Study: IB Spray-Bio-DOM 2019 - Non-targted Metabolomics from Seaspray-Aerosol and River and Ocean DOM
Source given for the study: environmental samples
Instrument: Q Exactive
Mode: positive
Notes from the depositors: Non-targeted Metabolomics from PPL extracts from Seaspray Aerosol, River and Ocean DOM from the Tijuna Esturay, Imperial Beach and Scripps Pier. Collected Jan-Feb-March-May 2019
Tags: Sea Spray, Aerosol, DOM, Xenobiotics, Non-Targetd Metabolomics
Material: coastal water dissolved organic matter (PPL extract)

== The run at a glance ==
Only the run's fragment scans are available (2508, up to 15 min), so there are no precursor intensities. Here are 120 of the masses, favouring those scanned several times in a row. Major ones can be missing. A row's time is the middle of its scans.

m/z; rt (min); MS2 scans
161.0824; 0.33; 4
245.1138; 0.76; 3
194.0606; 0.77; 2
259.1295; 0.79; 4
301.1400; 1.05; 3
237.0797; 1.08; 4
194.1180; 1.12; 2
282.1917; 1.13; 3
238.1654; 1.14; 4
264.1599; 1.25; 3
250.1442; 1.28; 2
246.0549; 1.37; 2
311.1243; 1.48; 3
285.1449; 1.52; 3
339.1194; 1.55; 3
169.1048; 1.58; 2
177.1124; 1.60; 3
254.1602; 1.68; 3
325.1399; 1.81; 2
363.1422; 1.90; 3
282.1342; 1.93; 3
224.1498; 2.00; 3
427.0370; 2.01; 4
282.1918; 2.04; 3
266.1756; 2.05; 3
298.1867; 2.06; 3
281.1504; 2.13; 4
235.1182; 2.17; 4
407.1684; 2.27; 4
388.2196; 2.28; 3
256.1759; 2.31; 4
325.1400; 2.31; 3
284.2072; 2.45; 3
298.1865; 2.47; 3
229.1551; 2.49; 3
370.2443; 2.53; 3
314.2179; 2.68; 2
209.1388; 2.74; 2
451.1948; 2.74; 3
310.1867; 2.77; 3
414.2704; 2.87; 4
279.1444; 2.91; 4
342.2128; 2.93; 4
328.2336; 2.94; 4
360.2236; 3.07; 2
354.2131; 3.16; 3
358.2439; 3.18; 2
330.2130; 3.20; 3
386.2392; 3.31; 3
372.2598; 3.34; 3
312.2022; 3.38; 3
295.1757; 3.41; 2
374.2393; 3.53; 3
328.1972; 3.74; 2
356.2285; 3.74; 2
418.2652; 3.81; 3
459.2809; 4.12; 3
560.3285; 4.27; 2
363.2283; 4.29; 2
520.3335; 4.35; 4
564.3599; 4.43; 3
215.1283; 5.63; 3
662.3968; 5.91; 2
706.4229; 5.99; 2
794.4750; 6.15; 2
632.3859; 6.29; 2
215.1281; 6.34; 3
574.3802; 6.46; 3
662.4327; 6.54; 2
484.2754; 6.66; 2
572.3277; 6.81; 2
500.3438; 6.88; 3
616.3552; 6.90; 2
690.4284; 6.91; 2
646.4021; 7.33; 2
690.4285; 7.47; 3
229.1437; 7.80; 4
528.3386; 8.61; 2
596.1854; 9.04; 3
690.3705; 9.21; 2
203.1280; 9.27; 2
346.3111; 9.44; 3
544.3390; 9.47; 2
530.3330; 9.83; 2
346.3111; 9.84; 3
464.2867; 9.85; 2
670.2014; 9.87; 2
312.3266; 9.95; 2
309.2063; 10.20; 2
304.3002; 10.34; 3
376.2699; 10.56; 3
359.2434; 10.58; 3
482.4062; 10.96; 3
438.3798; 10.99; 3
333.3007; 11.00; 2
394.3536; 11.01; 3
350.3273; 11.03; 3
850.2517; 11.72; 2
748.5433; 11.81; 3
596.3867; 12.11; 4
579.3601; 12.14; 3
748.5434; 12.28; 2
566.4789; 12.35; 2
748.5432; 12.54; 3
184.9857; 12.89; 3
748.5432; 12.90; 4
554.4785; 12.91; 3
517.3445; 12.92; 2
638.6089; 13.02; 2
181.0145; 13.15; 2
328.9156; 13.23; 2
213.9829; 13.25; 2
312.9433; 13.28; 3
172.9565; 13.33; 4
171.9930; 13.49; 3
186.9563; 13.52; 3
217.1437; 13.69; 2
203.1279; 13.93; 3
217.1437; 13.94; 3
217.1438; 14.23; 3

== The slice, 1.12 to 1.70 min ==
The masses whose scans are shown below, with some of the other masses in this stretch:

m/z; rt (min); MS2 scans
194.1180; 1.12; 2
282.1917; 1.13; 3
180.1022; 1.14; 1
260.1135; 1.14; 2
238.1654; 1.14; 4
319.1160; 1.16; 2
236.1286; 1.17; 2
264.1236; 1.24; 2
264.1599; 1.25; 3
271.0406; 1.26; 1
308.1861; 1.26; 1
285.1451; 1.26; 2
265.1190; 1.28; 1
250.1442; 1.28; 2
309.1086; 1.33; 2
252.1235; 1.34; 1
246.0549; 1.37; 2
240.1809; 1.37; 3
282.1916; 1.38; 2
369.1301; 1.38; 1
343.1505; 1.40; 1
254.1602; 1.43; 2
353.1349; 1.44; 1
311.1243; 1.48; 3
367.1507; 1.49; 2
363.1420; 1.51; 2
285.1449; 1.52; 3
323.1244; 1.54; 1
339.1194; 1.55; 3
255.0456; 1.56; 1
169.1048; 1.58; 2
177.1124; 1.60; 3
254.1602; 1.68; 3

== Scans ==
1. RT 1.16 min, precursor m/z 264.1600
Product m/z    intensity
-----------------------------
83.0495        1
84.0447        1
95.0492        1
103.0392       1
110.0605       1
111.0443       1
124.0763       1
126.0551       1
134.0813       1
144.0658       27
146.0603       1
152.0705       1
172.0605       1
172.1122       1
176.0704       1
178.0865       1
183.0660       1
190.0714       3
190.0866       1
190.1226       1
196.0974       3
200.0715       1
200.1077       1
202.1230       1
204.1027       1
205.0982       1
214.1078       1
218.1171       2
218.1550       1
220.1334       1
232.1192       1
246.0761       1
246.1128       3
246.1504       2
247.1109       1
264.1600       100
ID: Ion formula C15H22NO3+; adduct and structure open. Confidence 0.94.
Peak assignments: 111.0443 C6H7O2+ | 134.0813 C5H12NO3+ | 144.0658 C6H10NO3+ | 196.0974 C10H14NO3+ loss of C5H8 | 202.1230 C13H16NO+ loss of C2H6O2 | 204.1027 C12H14NO2+ loss of C3H8O | 218.1171 C13H16NO2+ loss of C2H6O | 264.1600 precursor

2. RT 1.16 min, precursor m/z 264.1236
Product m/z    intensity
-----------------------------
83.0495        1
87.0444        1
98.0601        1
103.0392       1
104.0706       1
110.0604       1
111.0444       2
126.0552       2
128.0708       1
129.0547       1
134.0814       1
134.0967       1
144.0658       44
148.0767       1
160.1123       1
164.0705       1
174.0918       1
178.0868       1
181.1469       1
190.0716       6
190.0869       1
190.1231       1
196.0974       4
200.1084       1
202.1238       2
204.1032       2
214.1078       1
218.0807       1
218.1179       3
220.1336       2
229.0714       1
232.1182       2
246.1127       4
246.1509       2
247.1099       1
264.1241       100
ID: C14H18NO4+; most likely C14H17NO4 as [M+H]+. No structure assigned. Confidence 0.75.
Candidates for C14H17NO4 [M+H]+, with the chance of each: 2-morpholin-4-yl-4-oxo-4-phenylbutanoic acid, O=C(CC(C(=O)O)N1CCOCC1)c1ccccc1 (0.31) | none of these (0.69)
Peak assignments: 144.0658 C6H10NO3+ | 196.0974 C10H14NO3+ loss of C4H4O | 218.1179 C13H16NO2+ loss of CH2O2 | 246.1127 C14H16NO3+ loss of H2O | 264.1241 precursor

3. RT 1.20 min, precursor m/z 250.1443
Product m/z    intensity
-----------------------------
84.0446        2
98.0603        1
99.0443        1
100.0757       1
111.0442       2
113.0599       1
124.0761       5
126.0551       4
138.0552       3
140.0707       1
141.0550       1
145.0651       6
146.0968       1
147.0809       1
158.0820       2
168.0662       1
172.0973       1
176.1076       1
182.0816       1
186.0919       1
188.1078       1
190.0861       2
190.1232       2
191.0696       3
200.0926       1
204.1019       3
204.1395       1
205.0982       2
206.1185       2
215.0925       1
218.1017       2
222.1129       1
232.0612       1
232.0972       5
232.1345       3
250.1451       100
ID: Ion formula C14H20NO3+; adduct and structure open. Confidence 0.99.
Peak assignments: 84.0446 C4H6NO+ | 98.0603 C5H8NO+ | 99.0443 C5H7O2+ | 100.0757 C5H10NO+ | 111.0442 C6H7O2+ | 113.0599 C6H9O2+ | 124.0761 C7H10NO+ | 126.0551 C6H8NO2+ | 138.0552 C7H8NO2+ | 140.0707 C7H10NO2+ | 141.0550 C7H9O3+ | 145.0651 C10H9O+ | 146.0968 C10H12N+ | 147.0809 C10H11O+ | 158.0820 C7H12NO3+ loss of C7H8 | 168.0662 C8H10NO3+ loss of C6H10 | 172.0973 C8H14NO3+ loss of C6H6 | 176.1076 C11H14NO+ loss of C3H6O2 | 182.0816 C9H12NO3+ loss of C5H8 | 186.0919 C12H12NO+ | 188.1078 C12H14NO+ loss of C2H6O2 | 190.0861 C11H12NO2+ loss of C3H8O | 190.1232 C12H16NO+ loss of C2H4O2 | 191.0696 C11H11O3+ loss of C3H9N | 204.1019 C12H14NO2+ loss of C2H6O | 204.1395 C13H18NO+ loss of CH2O2 | 206.1185 C12H16NO2+ loss of C2H4O | 222.1129 C12H16NO3+ loss of C2H4 | 232.1345 C14H18NO2+ loss of H2O | 250.1451 precursor

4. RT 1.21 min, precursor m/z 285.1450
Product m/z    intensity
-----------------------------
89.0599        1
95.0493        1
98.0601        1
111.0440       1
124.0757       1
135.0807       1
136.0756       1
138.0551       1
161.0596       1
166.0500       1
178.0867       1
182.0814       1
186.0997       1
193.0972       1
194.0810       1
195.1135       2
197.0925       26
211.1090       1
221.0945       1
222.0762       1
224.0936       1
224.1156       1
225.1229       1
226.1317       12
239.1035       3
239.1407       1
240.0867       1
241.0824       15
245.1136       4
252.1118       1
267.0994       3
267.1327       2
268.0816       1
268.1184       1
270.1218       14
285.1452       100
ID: Formula C13H20N2O5, ion [M+H]+. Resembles Palythene (CC=CNC1=C(OC)C(=NCC(=O)O)CC(O)(CO)C1) but not peak for peak; possibly an isomer. The isomer CCC=NC1=C(OC)C(=NCC(=O)O)CC(O)(CO)C1 fits about as well. Class: Carboxylic acids and derivatives.
Peak assignments: 138.0551 C7H8NO2+ | 178.0867 C10H12NO2+ | 195.1135 C10H15N2O2+ loss of C3H6O3 | 197.0925 C9H13N2O3+ loss of C4H8O2 | 226.1317 C11H18N2O3+• | 239.1035 C11H15N2O4+ loss of C2H6O | 241.0824 C10H13N2O5+ loss of C3H8 | 270.1218 C12H18N2O5+• | 285.1452 precursor

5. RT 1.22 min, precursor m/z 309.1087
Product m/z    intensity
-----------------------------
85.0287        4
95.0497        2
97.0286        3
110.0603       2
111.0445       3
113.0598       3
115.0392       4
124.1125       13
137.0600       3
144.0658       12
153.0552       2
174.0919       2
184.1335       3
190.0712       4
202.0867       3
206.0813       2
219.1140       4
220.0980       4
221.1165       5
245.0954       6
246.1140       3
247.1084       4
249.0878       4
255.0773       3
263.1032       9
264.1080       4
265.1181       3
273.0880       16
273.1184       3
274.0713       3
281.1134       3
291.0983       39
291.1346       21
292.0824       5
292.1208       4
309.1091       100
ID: C14H17N2O6+; most likely C14H16N2O6 as [M+H]+. No structure assigned. Confidence 0.85.
Peak assignments: 85.0287 C4H5O2+ | 95.0497 C6H7O+ | 97.0286 C5H5O2+ | 110.0603 C6H8NO+ | 111.0445 C6H7O2+ | 113.0598 C6H9O2+ | 115.0392 C5H7O3+ | 124.1125 C8H14N+ | 137.0600 C8H9O2+ | 144.0658 C6H10NO3+ | 153.0552 C8H9O3+ | 174.0919 C11H12NO+ | 190.0712 C7H12NO5+ | 202.0867 C12H12NO2+ | 206.0813 C11H12NO3+ | 219.1140 C12H15N2O2+ loss of C2H2O4 | 220.0980 C12H14NO3+ loss of C2H3NO3 | 247.1084 C13H15N2O3+ loss of CH2O3 | 249.0878 C12H13N2O4+ loss of C2H4O2 | 255.0773 C14H11N2O3+ loss of 3 H2O | 263.1032 C13H15N2O4+ loss of CH2O2 | 265.1181 C13H17N2O4+ loss of CO2 | 273.0880 C14H13N2O4+ loss of 2 H2O | 274.0713 C14H12NO5+ loss of H2O + NH3 | 281.1134 C13H17N2O5+ loss of CO | 291.0983 C14H15N2O5+ loss of H2O | 292.0824 C14H14NO6+ loss of NH3 | 309.1091 precursor

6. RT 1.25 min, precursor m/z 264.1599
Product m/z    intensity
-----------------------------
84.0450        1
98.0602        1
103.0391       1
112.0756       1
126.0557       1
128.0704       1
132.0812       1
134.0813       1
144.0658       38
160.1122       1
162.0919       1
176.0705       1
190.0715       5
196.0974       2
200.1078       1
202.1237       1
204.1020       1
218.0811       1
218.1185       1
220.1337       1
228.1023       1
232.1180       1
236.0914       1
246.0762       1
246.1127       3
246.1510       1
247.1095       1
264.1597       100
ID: Ion formula C15H22NO3+; adduct and structure open. Confidence 0.94.
Peak assignments: 144.0658 C6H10NO3+ | 196.0974 C10H14NO3+ loss of C5H8 | 264.1597 precursor

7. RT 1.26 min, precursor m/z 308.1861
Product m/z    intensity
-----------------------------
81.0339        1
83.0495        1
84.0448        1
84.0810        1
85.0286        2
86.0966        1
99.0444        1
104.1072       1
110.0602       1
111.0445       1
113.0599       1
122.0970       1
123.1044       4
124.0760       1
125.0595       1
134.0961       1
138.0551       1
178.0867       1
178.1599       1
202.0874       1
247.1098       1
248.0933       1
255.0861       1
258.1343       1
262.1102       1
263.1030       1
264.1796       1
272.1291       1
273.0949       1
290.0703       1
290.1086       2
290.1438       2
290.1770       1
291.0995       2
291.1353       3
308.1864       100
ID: Tentative composition C17H26NO4+. Confidence 0.81.
Peak assignments: 81.0339 C5H5O+ | 83.0495 C5H7O+ | 84.0448 C4H6NO+ | 84.0810 C5H10N+ | 85.0286 C4H5O2+ | 86.0966 C5H12N+ | 99.0444 C5H7O2+ | 104.1072 C5H14NO+ | 110.0602 C6H8NO+ | 111.0445 C6H7O2+ | 113.0599 C6H9O2+ | 122.0970 C8H12N+ | 124.0760 C7H10NO+ | 125.0595 C7H9O2+ | 134.0961 C9H12N+ | 138.0551 C7H8NO2+ | 178.0867 C10H12NO2+ | 178.1599 C12H20N+ | 308.1864 precursor

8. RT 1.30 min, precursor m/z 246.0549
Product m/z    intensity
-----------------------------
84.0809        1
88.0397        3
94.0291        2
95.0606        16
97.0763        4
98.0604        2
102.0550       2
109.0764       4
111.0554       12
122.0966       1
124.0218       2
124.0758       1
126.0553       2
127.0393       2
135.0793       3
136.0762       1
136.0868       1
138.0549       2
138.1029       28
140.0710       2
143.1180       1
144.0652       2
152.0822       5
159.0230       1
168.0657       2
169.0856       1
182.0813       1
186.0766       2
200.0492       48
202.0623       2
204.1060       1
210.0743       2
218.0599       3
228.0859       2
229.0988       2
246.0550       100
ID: Tentative composition C8H12N3O4S+. A better scan would help confirm this. Confidence 0.86.
Peak assignments: 88.0397 C3H6NO2+ | 95.0606 C5H7N2+ | 97.0763 C5H9N2+ | 109.0764 C6H9N2+ | 111.0554 C5H7N2O+ | 127.0393 C6H7O3+ | 138.1029 C7H12N3+ | 144.0652 C6H10NO3+ | 152.0822 C7H10N3O+ loss of CH2O3S | 200.0492 C7H10N3O2S+ loss of CH2O2 | 218.0599 C7H12N3O3S+ loss of CO | 246.0550 precursor

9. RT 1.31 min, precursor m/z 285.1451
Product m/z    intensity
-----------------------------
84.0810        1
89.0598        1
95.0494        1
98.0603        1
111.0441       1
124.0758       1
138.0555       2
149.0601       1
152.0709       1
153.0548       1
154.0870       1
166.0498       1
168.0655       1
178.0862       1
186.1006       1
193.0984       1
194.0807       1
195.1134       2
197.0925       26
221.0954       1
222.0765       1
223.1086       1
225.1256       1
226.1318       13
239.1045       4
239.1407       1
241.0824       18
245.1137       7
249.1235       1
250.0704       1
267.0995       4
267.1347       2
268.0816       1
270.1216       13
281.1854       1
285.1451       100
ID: Formula C13H20N2O5, ion [M+H]+. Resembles Palythene (CC=CNC1=C(OC)C(=NCC(=O)O)CC(O)(CO)C1) but not peak for peak; possibly an isomer. Could also be CCC=NC1=C(OC)C(=NCC(=O)O)CC(O)(CO)C1.
Peak assignments: 138.0555 C7H8NO2+ | 178.0862 C10H12NO2+ | 195.1134 C10H15N2O2+ loss of C3H6O3 | 197.0925 C9H13N2O3+ loss of C4H8O2 | 226.1318 C11H18N2O3+• | 241.0824 C10H13N2O5+ loss of C3H8 | 267.1347 C13H19N2O4+ loss of H2O | 270.1216 C12H18N2O5+• | 285.1451 precursor

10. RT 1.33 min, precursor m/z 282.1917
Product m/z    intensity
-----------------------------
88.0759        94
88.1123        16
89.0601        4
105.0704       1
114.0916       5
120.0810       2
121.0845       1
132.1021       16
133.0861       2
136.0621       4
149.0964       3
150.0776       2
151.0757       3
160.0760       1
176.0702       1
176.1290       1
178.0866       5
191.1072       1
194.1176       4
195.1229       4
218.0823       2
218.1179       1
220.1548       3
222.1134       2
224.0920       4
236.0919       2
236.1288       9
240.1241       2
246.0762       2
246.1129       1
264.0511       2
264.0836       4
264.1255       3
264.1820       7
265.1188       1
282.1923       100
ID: C12H28NO6+; most likely C12H27NO6 as [M+H]+. No structure assigned. Confidence 0.96.
Peak assignments: 88.0759 C4H10NO+ | 88.1123 C5H14N+ | 89.0601 C4H9O2+ | 114.0916 C6H12NO+ | 132.1021 C6H14NO2+ | 264.1820 C12H26NO5+ loss of H2O | 282.1923 precursor

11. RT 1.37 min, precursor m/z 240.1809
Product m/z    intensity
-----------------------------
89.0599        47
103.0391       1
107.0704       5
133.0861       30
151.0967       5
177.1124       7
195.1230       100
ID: [M+NH4]+ of C10H22O5, probably 3,6,9,12-Tetraoxatetradecan-1-ol, CCOCCOCCOCCOCCO. Confidence 0.73. Likely class: Organooxygen compounds.
Candidates for C10H22O5 [M+NH4]+, with the chance of each: 3,6,9,12-Tetraoxatetradecan-1-ol, CCOCCOCCOCCOCCO (0.73) | none of these (0.27)
Peak assignments: 89.0599 C4H9O2+ | 107.0704 C4H11O3+ from *OCCOCCO | 151.0967 C6H15O4+ from *OCCOCCOCCO | 177.1124 C8H17O4+ | 195.1230 C8H19O5+ loss of C2H7N

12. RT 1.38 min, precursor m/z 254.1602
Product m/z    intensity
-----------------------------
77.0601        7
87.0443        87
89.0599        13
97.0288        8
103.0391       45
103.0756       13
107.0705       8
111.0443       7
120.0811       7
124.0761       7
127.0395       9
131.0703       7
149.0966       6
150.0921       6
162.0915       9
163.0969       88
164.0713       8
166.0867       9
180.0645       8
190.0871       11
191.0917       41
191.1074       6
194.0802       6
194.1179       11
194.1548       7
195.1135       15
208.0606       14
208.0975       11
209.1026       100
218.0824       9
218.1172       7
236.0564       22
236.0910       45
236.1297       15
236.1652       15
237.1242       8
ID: C10H24NO6+; most likely C10H20O6 as [M+NH4]+. No structure assigned. Confidence 0.78.
Peak assignments: 77.0601 C3H9O2+ | 87.0443 C4H7O2+ | 89.0599 C4H9O2+ | 97.0288 C5H5O2+ | 103.0391 C4H7O3+ | 103.0756 C5H11O2+ | 107.0705 C4H11O3+ | 111.0443 C6H7O2+ | 127.0395 C6H7O3+ | 131.0703 C6H11O3+ | 150.0921 C9H12NO+ | 163.0969 C7H15O4+ loss of C3H9NO2 | 166.0867 C9H12NO2+ | 191.0917 C8H15O5+ | 209.1026 C8H17O6+ loss of C2H7N

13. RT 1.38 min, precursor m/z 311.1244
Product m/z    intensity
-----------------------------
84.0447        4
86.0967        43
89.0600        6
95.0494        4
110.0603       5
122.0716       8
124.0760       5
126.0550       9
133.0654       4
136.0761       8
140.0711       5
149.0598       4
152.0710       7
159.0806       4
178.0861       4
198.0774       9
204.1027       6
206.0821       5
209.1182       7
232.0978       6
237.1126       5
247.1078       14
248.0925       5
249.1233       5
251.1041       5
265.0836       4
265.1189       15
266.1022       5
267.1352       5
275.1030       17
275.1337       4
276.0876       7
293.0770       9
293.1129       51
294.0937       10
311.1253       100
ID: Ion formula C14H19N2O6+; adduct and structure open. Confidence 1.00.
Peak assignments: 84.0447 C4H6NO+ | 86.0967 C5H12N+ | 89.0600 C4H9O2+ | 95.0494 C6H7O+ | 110.0603 C6H8NO+ | 124.0760 C7H10NO+ | 126.0550 C6H8NO2+ | 133.0654 C9H9O+ | 136.0761 C8H10NO+ | 140.0711 C7H10NO2+ | 149.0598 C9H9O2+ | 152.0710 C8H10NO2+ | 159.0806 C11H11O+ | 178.0861 C10H12NO2+ | 198.0774 C9H12NO4+ | 204.1027 C12H14NO2+ | 206.0821 C11H12NO3+ | 209.1182 C12H17O3+ | 232.0978 C13H14NO3+ loss of CH5NO3 | 237.1126 C13H17O4+ loss of CH2N2O2 | 247.1078 C13H15N2O3+ loss of CH2O2 + H2O | 248.0925 C13H14NO4+ loss of CH5NO2 | 249.1233 C13H17N2O3+ loss of CH2O3 | 251.1041 C12H15N2O4+ loss of C2H4O2 | 265.1189 C13H17N2O4+ loss of CH2O2 | 266.1022 C13H16NO5+ loss of CH3NO | 267.1352 C13H19N2O4+ loss of CO2 | 275.1030 C14H15N2O4+ loss of 2 H2O | 276.0876 C14H14NO5+ loss of H2O + NH3 | 293.1129 C14H17N2O5+ loss of H2O | 311.1253 precursor

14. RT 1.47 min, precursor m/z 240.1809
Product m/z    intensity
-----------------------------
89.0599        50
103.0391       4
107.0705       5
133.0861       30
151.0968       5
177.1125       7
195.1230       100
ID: [M+NH4]+ of C10H22O5, probably 3,6,9,12-Tetraoxatetradecan-1-ol, CCOCCOCCOCCOCCO. Confidence 0.73. Likely class: Organooxygen compounds.
Candidates for C10H22O5 [M+NH4]+, with the chance of each: 3,6,9,12-Tetraoxatetradecan-1-ol, CCOCCOCCOCCOCCO (0.73) | none of these (0.27)
Peak assignments: 89.0599 C4H9O2+ | 103.0391 C4H7O3+ | 107.0705 C4H11O3+ from *OCCOCCO | 151.0968 C6H15O4+ from *OCCOCCOCCO | 177.1125 C8H17O4+ | 195.1230 C8H19O5+ loss of C2H7N

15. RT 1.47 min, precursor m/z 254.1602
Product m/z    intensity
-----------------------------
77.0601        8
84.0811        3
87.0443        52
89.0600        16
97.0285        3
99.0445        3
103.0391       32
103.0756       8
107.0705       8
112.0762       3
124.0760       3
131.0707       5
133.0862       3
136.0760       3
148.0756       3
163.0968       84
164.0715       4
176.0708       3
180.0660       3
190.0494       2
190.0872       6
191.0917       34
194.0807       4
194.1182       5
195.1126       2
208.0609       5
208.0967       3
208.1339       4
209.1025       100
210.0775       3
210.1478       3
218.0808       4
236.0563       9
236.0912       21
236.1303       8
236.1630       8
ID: C10H24NO6+; most likely C10H20O6 as [M+NH4]+. No structure assigned. Confidence 0.79.
Peak assignments: 77.0601 C3H9O2+ | 87.0443 C4H7O2+ | 89.0600 C4H9O2+ | 103.0391 C4H7O3+ | 103.0756 C5H11O2+ | 107.0705 C4H11O3+ | 131.0707 C6H11O3+ | 163.0968 C7H15O4+ loss of C3H9NO2 | 191.0917 C8H15O5+ | 209.1025 C8H17O6+ loss of C2H7N

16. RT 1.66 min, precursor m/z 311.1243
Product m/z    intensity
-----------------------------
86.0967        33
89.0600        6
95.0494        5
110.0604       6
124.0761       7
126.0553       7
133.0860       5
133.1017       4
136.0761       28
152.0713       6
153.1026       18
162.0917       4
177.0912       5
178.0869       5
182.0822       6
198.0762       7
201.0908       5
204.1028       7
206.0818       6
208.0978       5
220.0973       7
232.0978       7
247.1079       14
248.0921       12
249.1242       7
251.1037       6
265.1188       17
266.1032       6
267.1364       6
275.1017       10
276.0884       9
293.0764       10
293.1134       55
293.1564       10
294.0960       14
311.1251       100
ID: C14H19N2O6+; most likely C14H18N2O6 as [M+H]+. No structure assigned. Confidence 0.70.
Peak assignments: 86.0967 C5H12N+ | 89.0600 C4H9O2+ | 95.0494 C6H7O+ | 110.0604 C6H8NO+ | 124.0761 C7H10NO+ | 126.0553 C6H8NO2+ | 136.0761 C8H10NO+ | 152.0713 C8H10NO2+ | 153.1026 C8H13N2O+ | 162.0917 C10H12NO+ | 177.0912 C11H13O2+ | 178.0869 C10H12NO2+ | 182.0822 C9H12NO3+ | 198.0762 C9H12NO4+ | 201.0908 C13H13O2+ | 204.1028 C12H14NO2+ | 206.0818 C11H12NO3+ | 208.0978 C11H14NO3+ | 220.0973 C12H14NO3+ loss of C2H5NO3 | 232.0978 C13H14NO3+ loss of CH5NO3 | 247.1079 C13H15N2O3+ loss of CH2O2 + H2O | 248.0921 C13H14NO4+ loss of CH5NO2 | 249.1242 C13H17N2O3+ loss of CH2O3 | 251.1037 C12H15N2O4+ loss of C2H4O2 | 265.1188 C13H17N2O4+ loss of CH2O2 | 266.1032 C13H16NO5+ loss of CH3NO | 293.1134 C14H17N2O5+ loss of H2O | 311.1251 precursor

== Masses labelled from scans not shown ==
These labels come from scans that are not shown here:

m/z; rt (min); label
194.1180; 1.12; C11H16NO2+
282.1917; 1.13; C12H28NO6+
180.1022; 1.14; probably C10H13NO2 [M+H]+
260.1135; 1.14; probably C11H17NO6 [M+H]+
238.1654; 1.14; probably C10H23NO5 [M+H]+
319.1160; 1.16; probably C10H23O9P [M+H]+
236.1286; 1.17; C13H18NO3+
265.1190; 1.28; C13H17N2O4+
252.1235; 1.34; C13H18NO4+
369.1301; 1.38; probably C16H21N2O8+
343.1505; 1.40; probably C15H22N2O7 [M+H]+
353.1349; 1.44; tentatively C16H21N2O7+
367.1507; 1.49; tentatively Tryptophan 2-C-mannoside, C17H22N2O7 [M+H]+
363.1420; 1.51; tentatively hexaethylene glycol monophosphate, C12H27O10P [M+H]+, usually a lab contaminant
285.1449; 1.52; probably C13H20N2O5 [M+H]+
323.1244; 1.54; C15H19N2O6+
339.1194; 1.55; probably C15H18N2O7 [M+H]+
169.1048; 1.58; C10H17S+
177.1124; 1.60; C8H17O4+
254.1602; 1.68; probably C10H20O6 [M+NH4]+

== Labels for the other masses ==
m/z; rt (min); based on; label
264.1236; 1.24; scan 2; probably C14H17NO4 [M+H]+
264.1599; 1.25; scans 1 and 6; C15H22NO3+
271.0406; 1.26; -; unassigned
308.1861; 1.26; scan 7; tentatively C17H26NO4+
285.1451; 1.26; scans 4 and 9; tentatively Palythene or an isomer, C13H20N2O5 [M+H]+
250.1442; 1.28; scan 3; C14H20NO3+
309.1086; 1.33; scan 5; probably C14H16N2O6 [M+H]+
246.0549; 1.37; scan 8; tentatively C8H12N3O4S+
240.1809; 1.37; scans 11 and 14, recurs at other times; likely 3,6,9,12-Tetraoxatetradecan-1-ol, C10H22O5 [M+NH4]+, usually a lab contaminant (perhaps background, or a peak's tail)
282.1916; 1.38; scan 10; probably C12H27NO6 [M+H]+
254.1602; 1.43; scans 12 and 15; probably C10H20O6 [M+NH4]+
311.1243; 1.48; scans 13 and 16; probably C14H18N2O6 [M+H]+
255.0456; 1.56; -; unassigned